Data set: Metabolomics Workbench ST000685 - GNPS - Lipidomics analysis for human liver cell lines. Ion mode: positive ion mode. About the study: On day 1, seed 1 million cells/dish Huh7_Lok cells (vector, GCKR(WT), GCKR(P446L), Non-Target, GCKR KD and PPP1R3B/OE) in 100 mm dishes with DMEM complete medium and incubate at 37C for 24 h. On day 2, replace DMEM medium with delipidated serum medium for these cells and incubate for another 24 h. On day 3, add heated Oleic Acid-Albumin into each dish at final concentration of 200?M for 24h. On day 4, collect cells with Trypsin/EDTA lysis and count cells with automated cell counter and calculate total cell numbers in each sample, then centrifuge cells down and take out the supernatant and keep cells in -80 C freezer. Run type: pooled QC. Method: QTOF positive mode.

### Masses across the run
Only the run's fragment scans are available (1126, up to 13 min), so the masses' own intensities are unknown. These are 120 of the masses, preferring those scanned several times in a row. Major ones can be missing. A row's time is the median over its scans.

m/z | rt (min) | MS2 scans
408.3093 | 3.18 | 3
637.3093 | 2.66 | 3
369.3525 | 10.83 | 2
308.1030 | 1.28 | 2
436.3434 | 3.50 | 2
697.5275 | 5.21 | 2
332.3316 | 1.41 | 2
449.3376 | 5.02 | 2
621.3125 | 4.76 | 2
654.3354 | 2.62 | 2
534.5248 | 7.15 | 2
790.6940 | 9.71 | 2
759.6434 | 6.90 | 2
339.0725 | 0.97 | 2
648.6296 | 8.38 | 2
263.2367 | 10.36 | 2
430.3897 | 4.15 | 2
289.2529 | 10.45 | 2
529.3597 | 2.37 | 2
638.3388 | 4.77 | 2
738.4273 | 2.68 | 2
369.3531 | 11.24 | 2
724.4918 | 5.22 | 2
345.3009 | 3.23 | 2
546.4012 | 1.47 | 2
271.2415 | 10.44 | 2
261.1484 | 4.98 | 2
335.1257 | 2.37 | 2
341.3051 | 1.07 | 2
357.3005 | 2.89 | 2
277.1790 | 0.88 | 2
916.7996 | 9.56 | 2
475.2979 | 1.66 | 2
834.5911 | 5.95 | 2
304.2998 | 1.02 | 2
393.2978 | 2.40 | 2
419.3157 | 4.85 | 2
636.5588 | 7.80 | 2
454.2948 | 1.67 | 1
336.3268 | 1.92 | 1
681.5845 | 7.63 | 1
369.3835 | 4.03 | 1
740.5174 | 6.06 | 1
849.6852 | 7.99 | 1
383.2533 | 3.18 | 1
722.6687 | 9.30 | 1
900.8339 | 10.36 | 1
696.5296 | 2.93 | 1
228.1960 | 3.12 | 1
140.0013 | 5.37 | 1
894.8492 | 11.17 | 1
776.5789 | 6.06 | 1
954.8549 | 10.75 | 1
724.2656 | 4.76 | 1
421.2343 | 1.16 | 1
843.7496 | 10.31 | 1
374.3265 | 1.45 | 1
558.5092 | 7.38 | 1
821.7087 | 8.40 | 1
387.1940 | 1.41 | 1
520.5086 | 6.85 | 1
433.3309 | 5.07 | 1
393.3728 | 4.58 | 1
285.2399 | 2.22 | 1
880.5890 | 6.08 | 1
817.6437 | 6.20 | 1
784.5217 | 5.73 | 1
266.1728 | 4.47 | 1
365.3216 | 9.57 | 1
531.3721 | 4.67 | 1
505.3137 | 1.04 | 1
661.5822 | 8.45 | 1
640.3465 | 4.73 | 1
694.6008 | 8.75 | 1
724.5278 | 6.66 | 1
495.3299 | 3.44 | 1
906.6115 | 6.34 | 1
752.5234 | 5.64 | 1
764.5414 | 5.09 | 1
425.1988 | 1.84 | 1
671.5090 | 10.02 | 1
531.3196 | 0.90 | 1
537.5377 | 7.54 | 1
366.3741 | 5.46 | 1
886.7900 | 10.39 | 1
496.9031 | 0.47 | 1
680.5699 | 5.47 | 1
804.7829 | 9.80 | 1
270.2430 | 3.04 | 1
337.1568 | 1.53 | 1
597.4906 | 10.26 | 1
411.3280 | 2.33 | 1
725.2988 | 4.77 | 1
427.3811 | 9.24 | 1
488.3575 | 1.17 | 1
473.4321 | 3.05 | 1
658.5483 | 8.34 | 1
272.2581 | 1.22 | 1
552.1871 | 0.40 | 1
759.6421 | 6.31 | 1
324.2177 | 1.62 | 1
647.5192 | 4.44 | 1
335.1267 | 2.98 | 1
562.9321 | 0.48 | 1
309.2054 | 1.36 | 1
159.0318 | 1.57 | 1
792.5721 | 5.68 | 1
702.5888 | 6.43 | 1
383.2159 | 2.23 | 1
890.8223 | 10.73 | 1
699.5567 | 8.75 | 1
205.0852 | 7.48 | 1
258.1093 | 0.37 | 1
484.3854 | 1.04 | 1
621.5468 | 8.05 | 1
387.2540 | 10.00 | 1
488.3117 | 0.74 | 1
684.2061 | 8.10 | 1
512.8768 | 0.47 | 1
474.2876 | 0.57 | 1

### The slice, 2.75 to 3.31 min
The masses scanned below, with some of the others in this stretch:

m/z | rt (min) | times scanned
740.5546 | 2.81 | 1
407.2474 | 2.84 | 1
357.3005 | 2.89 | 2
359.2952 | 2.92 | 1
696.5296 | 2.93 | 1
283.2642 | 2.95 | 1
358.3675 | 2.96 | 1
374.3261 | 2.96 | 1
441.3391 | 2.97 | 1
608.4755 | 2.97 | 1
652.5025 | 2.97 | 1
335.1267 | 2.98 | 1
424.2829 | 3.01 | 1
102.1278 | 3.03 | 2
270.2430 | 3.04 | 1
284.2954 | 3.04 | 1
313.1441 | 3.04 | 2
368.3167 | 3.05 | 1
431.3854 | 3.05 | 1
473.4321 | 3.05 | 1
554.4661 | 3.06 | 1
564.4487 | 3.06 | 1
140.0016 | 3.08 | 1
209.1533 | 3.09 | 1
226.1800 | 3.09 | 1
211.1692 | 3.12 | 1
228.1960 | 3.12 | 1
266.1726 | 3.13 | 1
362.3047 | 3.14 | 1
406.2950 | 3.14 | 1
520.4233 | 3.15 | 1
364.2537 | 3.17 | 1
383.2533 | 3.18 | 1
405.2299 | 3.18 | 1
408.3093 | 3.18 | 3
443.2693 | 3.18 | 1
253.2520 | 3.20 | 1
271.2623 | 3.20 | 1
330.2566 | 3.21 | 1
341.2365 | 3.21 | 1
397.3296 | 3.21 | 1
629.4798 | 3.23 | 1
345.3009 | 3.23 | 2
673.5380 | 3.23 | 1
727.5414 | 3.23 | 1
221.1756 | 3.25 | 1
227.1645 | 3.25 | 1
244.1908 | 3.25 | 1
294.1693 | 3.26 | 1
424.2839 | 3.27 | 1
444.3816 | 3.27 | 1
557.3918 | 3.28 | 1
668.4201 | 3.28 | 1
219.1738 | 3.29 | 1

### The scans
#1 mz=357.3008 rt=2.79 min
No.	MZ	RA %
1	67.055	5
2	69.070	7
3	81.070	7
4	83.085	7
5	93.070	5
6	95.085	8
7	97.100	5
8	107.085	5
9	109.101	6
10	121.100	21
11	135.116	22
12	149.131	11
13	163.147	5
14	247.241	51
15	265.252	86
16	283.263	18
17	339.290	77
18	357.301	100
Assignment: C21H40O4, seen as [M+H]+: MG 18:1. Belongs to monoacylglycerol.
Peak formulas, by exact mass:
357.301 precursor
339.290 C21H39O3+ (loss of H2O)
283.263 C18H35O2+ (loss of C3H6O2)
265.252 C18H33O+ (loss of C3H8O3)
247.241 C18H31+
163.147 C12H19+
149.131 C11H17+
135.116 C10H15+
121.100 C9H13+
109.101 C8H13+
107.085 C8H11+
97.100 C7H13+
95.085 C7H11+
93.070 C7H9+
83.085 C6H11+
81.070 C6H9+
69.070 C5H9+
67.055 C5H7+

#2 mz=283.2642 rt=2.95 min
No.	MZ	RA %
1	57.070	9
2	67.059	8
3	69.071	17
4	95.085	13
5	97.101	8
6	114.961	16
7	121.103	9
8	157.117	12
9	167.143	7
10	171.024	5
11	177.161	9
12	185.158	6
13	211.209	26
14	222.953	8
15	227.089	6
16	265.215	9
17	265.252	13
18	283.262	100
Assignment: The ion is C18H35O2+.

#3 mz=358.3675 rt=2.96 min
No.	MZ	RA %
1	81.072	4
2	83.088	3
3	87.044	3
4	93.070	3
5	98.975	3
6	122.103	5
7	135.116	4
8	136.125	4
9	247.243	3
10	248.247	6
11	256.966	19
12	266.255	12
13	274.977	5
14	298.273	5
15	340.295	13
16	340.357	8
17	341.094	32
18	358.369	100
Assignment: Precursor loses H2O to 340.357. Fragments with one fitting formula: 135.116 C10H15+, 93.070 C7H9+, 87.044 C4H7O2+.

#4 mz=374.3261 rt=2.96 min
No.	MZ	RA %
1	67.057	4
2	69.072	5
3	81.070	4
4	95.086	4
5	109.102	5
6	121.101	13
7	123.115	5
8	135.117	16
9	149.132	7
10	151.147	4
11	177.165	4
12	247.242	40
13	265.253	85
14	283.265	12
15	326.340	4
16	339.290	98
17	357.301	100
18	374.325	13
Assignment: Appears at about the same time as scan 1, and the two masses fit one molecule, C21H40O4, as [M+H]+ there and [M+NH4]+ here. Lipid MG 18:1 (C21H40O4, [M+NH4]+); chains and positions are not fixed.
Peak formulas, by exact mass:
374.325 precursor
357.301 C21H41O4+ (loss of NH3)
339.290 C21H39O3+ (loss of H2O + NH3)
283.265 C18H35O2+ (loss of C3H9NO2)
265.253 C18H33O+
247.242 C18H31+
149.132 C11H17+
135.117 C10H15+
123.115 C9H15+
121.101 C9H13+
109.102 C8H13+

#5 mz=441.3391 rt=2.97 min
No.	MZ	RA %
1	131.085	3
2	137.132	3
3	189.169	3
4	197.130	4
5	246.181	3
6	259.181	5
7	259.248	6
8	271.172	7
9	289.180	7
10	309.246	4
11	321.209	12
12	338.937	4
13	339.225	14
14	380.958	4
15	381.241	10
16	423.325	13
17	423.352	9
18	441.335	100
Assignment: Best ion formula, uncertain: C29H45O3+. This scan alone may not settle the call.

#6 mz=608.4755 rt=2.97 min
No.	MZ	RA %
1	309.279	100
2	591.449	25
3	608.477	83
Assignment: Likely formula C32H62O9 ([M+NH4]+, ion C32H66NO9+). Likely class: Fatty Acyls.
Peak formulas, by exact mass:
608.477 precursor
591.449 C32H63O9+ (loss of NH3)
309.279 C20H37O2+
Ranked candidates for C32H62O9 [M+NH4]+:
CCCCCCCCC=CCCCCCCCC(=O)OCCOCCOCCOCCOCCOCCOCCO (in silico): 0.16
something else: 0.84

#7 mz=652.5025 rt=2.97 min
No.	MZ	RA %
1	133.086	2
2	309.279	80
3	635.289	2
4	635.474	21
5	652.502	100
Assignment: Likely formula C34H66O10 ([M+NH4]+, ion C34H70NO10+).
Peak formulas, by exact mass:
652.502 precursor
635.474 C34H67O10+ (loss of NH3)
309.279 C20H37O2+
Ranked candidates for C34H66O10 [M+NH4]+:
CCCCCCCCC=CCCCCCCCC(=O)OCCOCCOCCOCCOCCOCCOCCOCCO: 0.46
something else: 0.54

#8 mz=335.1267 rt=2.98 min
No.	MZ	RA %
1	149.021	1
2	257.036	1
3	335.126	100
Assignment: Likely Benzyl butyl phthalate, CCCCOC(=O)c1ccccc1C(=O)OCc1ccccc1 or a close isomer (C19H20O4, [M+Na]+). Likely class: Benzene and substituted derivatives. Another ion of the same compound would help confirm this.
Peak formulas, by exact mass:
335.126 precursor
149.021 C6H6NaO3+

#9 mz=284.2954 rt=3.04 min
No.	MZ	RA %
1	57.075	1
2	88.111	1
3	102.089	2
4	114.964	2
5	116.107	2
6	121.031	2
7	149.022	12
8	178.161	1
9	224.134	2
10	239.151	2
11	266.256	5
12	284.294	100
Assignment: Best ion formula, uncertain: C18H38NO+.

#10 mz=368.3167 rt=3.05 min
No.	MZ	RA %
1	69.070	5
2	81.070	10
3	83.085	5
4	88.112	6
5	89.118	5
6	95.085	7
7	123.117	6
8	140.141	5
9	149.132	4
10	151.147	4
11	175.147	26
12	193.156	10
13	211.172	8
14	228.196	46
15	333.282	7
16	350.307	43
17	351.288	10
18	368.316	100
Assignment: The ion is C22H42NO3+.
Peak formulas, by exact mass:
368.316 precursor
351.288 C22H39O3+ (loss of NH3)
350.307 C22H40NO2+ (loss of H2O)
228.196 C13H26NO2+
193.156 C13H21O+
175.147 C13H19+
151.147 C11H19+
149.132 C11H17+
123.117 C9H15+
95.085 C7H11+
88.112 C5H14N+
83.085 C6H11+
81.070 C6H9+
69.070 C5H9+

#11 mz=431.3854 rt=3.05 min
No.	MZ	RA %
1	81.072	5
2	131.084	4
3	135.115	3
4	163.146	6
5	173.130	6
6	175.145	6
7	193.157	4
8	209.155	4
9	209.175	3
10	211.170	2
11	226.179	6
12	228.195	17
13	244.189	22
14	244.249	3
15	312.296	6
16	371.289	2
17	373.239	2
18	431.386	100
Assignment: Candidate ion formulas, none certain: C24H51N2O4+ 0.11.

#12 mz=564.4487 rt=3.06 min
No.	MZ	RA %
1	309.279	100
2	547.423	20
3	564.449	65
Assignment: Likely CCCCCCCCC=CCCCCCCCC(=O)OCCOCCOCCOCCOCCOCCO or a close isomer (C30H58O8, [M+NH4]+). Likely class: Fatty Acyls.
Peak formulas, by exact mass:
564.449 precursor
547.423 C30H59O8+ (loss of NH3)
309.279 C20H37O2+

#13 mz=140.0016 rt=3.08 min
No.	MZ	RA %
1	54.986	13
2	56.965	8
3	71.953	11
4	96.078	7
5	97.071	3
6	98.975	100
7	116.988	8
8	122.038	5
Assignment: Reads as inorganic or metal-containing ion.

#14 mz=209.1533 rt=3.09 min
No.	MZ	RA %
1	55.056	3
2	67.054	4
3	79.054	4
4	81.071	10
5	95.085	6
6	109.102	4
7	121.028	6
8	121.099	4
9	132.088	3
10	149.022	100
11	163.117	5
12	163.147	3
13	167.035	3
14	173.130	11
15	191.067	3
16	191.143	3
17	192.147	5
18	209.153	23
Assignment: Best ion formula, uncertain: C13H21O2+. Another ion of the same compound would help confirm this. Some main peaks are unassigned, so the spectrum may be mixed.

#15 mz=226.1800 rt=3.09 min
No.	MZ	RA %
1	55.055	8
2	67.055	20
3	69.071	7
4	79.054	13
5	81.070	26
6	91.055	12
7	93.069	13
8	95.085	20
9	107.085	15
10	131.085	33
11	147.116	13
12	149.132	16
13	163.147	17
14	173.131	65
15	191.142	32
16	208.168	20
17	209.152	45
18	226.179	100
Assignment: The ion is C13H24NO2+.
Peak formulas, by exact mass:
226.179 precursor
209.152 C13H21O2+ (loss of NH3)
208.168 C13H22NO+ (loss of H2O)
191.142 C13H19O+ (loss of H2O + NH3)
173.131 C13H17+ (loss of 2 H2O + NH3)
163.147 C12H19+ (loss of CH5NO2)
149.132 C11H17+ (loss of C2H7NO2)
147.116 C11H15+
131.085 C10H11+
107.085 C8H11+
95.085 C7H11+
93.069 C7H9+
91.055 C7H7+
81.070 C6H9+
79.054 C6H7+
69.071 C5H9+
67.055 C5H7+
55.055 C4H7+

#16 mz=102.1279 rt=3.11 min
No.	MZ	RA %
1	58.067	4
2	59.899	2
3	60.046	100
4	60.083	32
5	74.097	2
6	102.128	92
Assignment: Best ion formula, uncertain: C6H16N+.

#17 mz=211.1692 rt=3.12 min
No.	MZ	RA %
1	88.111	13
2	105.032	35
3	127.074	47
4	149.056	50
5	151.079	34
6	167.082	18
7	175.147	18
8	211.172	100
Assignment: Best ion formula, uncertain: C13H23O2+. Another ion of the same compound would help confirm this.

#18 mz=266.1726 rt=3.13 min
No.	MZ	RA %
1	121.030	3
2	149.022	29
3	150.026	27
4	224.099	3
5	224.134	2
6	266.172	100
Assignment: The ion is C13H25NNaO3+. Another ion of the same compound would help confirm this.

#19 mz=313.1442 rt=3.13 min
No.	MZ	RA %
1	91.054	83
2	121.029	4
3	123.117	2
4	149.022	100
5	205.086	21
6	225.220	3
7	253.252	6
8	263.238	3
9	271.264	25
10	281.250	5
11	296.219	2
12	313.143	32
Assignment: Likely Benzyl butyl phthalate, CCCCOC(=O)c1ccccc1C(=O)OCc1ccccc1 or a close isomer (C19H20O4, [M+H]+). Likely class: Benzene and substituted derivatives.
Peak formulas, by exact mass:
313.143 precursor
205.086 C12H13O3+
149.022 C8H5O3+
121.029 C7H5O2+
91.054 C7H7+
Ranked candidates for C19H20O4 [M+H]+:
Benzyl butyl phthalate, CCCCOC(=O)c1ccccc1C(=O)OCc1ccccc1: 0.44
something else: 0.56

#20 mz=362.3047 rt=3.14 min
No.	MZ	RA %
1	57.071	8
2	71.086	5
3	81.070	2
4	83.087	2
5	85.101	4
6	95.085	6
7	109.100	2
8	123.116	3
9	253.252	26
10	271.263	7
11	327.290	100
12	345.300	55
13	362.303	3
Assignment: Candidate ion formulas, none certain: C23H40NO2+ 0.63. Top candidate: [M+H]+ of C23H39NO2. If C23H40NO2+: assigned product ions: 271.263 C17H35O2+, 253.252 C17H33O+, 95.085 C7H11+, 71.086 C5H11+.

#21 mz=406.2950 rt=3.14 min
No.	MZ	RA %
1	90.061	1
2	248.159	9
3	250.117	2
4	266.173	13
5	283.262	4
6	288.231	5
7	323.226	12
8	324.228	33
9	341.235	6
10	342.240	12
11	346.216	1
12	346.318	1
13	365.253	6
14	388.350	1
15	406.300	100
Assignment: Candidate ion formulas, none certain: C24H40NO4+ 0.48.

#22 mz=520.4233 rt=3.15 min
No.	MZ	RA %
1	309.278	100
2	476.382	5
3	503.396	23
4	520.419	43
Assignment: Likely formula C28H54O7 ([M+NH4]+, ion C28H58NO7+). Some main peaks are unassigned, so the spectrum may be mixed.

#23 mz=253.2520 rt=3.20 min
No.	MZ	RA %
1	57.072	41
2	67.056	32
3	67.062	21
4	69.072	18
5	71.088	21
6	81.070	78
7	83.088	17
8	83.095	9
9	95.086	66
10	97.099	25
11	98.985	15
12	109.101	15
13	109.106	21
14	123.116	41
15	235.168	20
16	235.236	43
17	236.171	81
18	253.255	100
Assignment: Fragments with one fitting formula: 109.101 C8H13+, 97.099 C7H13+, 95.086 C7H11+, 81.070 C6H9+.

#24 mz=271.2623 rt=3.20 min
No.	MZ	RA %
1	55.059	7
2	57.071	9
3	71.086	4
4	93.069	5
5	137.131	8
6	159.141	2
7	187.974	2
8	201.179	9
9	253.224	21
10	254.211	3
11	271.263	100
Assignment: Best ion formula, uncertain: C17H35O2+. This scan alone may not settle the call.

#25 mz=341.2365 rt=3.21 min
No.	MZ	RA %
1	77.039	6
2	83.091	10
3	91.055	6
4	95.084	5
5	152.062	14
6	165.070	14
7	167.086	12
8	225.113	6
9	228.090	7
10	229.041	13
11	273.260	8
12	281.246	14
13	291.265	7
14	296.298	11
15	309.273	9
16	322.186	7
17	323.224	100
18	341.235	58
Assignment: Precursor loses H2O to 323.224. Fragments with one fitting formula: 77.039 C6H5+.

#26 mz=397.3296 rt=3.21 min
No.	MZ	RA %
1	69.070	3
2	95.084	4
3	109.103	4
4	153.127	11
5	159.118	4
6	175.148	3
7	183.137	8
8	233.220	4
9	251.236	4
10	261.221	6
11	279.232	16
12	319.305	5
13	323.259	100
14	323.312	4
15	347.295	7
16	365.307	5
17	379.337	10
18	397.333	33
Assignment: Candidate ion formulas, none certain: C24H45O4+ 0.19.

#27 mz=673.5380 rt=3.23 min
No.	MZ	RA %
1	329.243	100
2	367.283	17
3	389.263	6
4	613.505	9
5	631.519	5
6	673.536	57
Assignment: Candidate ion formulas, none certain: C37H73N2O8+ 0.15.

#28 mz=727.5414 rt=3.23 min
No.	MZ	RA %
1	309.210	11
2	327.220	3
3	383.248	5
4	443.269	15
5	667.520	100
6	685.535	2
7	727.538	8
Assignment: Candidate ion formulas, none certain: C40H76N2O7P+ 0.10. Precursor loses C2H4O2 to 667.520.

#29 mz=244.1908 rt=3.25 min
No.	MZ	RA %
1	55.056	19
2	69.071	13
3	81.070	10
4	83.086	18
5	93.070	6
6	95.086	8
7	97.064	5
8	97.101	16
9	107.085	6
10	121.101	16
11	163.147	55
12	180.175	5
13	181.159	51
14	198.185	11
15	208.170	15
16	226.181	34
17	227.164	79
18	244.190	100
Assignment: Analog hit: Brassylic acid | O=C(O)CCCCCCCCCCCC(=O)O | [M+H]+ | delta -0.9840 | +HN -O. Likely C13H25NO3, observed as [M+H]+. Treat the relationship as a lead only.
Peak formulas, by exact mass:
244.190 precursor
227.164 C13H23O3+ (loss of NH3)
226.181 C13H24NO2+ (loss of H2O)
208.170 C13H22NO+ (loss of 2 H2O)
198.185 C12H24NO+ (loss of CH2O2)
181.159 C12H21O+ (loss of CH5NO2)
180.175 C12H22N+ (loss of CH2O2 + H2O)
163.147 C12H19+
121.101 C9H13+
107.085 C8H11+
97.101 C7H13+
97.064 C6H9O+
95.086 C7H11+
93.070 C7H9+
83.086 C6H11+
81.070 C6H9+

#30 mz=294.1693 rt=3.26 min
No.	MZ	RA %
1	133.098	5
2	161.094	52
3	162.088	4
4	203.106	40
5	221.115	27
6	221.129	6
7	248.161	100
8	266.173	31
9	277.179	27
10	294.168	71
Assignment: Candidate ion formulas, none certain: C14H25NNaO4+ 0.13. Precursor loses CO to 266.173, CH2O2 to 248.161, C3H9NO2 to 203.106.

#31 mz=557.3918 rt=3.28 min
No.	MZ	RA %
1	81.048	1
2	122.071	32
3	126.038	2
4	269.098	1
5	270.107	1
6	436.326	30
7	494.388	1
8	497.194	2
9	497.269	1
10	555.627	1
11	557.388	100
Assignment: Likely formula C32H53N4O2S ([M]+, ion C32H53N4O2S+). Likely class: Diazines.
Peak formulas, by exact mass:
557.388 precursor
436.326 C26H46NO2S+
122.071 C6H8N3+
Ranked candidates for C32H53N4O2S [M]+:
CCCCCCCCC=CCCCCCCCCCC(=O)OCCc1sc[n+](Cc2cnc(C)nc2N)c1C (in silico): 0.12
CCCCCCCCC=CCCCCCCCCCC(=O)Nc1nc(C)ncc1C[n+]1csc(CCO)c1C (in silico): 0.08
something else: 0.80

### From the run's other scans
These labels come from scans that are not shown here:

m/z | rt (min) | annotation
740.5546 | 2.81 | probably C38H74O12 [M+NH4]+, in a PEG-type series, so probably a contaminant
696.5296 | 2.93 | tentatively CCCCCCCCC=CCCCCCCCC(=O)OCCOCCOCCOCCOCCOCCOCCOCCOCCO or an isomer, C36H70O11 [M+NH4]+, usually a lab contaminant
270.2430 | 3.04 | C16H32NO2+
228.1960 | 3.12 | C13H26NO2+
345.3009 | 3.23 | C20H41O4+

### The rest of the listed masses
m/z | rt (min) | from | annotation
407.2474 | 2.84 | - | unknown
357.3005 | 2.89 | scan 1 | putatively MG 18:1, C21H40O4 [M+H]+
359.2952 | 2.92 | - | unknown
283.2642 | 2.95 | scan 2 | probably C18H35O2+
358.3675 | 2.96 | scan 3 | unknown
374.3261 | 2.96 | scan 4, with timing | probably [M+NH4]+ of the molecule that gives 357.3005 (putatively MG 18:1)
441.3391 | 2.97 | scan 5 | tentatively C29H45O3+
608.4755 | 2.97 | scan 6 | probably C32H62O9 [M+NH4]+, in a PEG-type series, so probably a contaminant
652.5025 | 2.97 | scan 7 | probably C34H66O10 [M+NH4]+, in a PEG-type series, so probably a contaminant
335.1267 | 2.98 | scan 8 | likely Benzyl butyl phthalate or an isomer, C19H20O4 [M+Na]+, usually a lab contaminant
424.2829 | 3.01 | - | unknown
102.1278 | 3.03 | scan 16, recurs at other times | tentatively C6H16N+ (perhaps background, or a peak's tail)
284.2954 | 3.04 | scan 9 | tentatively C18H38NO+
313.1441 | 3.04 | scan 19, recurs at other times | likely Benzyl butyl phthalate or an isomer, C19H20O4 [M+H]+, usually a lab contaminant (perhaps background, or a peak's tail)
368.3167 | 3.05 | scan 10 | C22H42NO3+
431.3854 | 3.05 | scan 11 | unknown
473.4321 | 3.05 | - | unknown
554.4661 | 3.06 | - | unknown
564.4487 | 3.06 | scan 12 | likely CCCCCCCCC=CCCCCCCCC(=O)OCCOCCOCCOCCOCCOCCO or an isomer, C30H58O8 [M+NH4]+, usually a lab contaminant
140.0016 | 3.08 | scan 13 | probably an inorganic or metal-containing ion
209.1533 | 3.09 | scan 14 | tentatively C13H21O2+ (the spectrum may be mixed)
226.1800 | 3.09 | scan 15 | C13H24NO2+
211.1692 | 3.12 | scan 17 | tentatively C13H23O2+
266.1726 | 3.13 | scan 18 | probably C13H25NNaO3+
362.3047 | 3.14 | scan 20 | unknown
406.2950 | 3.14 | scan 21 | unknown
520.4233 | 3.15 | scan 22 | probably C28H54O7 [M+NH4]+ (the spectrum may be mixed), in a PEG-type series, so probably a contaminant
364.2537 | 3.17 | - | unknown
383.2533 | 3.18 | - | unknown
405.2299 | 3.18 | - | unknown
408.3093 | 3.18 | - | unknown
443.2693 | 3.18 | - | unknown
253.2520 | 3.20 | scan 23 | unknown
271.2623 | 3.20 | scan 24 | tentatively C17H35O2+
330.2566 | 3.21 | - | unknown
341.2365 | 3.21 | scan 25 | unknown
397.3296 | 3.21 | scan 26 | unknown
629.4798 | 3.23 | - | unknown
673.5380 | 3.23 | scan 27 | unknown
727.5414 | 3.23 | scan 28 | unknown
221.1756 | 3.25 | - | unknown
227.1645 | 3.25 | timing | probably [M+H-NH3]+ of the molecule that gives 244.1908 (C13H25NO3)
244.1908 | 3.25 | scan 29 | probably C13H25NO3 [M+H]+
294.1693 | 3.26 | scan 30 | unknown
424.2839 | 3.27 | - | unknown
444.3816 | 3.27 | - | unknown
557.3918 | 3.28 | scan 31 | probably C32H53N4O2S [M]+
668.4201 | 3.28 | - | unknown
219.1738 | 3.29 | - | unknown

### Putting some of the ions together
- At 2.89 min, 2 masses probably come from one molecule, putatively MG 18:1 (C21H40O4): 357.3005 [M+H]+ and 374.3261 [M+NH4]+.
- At 3.25 min, 2 masses probably come from one molecule, C13H25NO3: 244.1908 [M+H]+ and 227.1645 [M+H-NH3]+.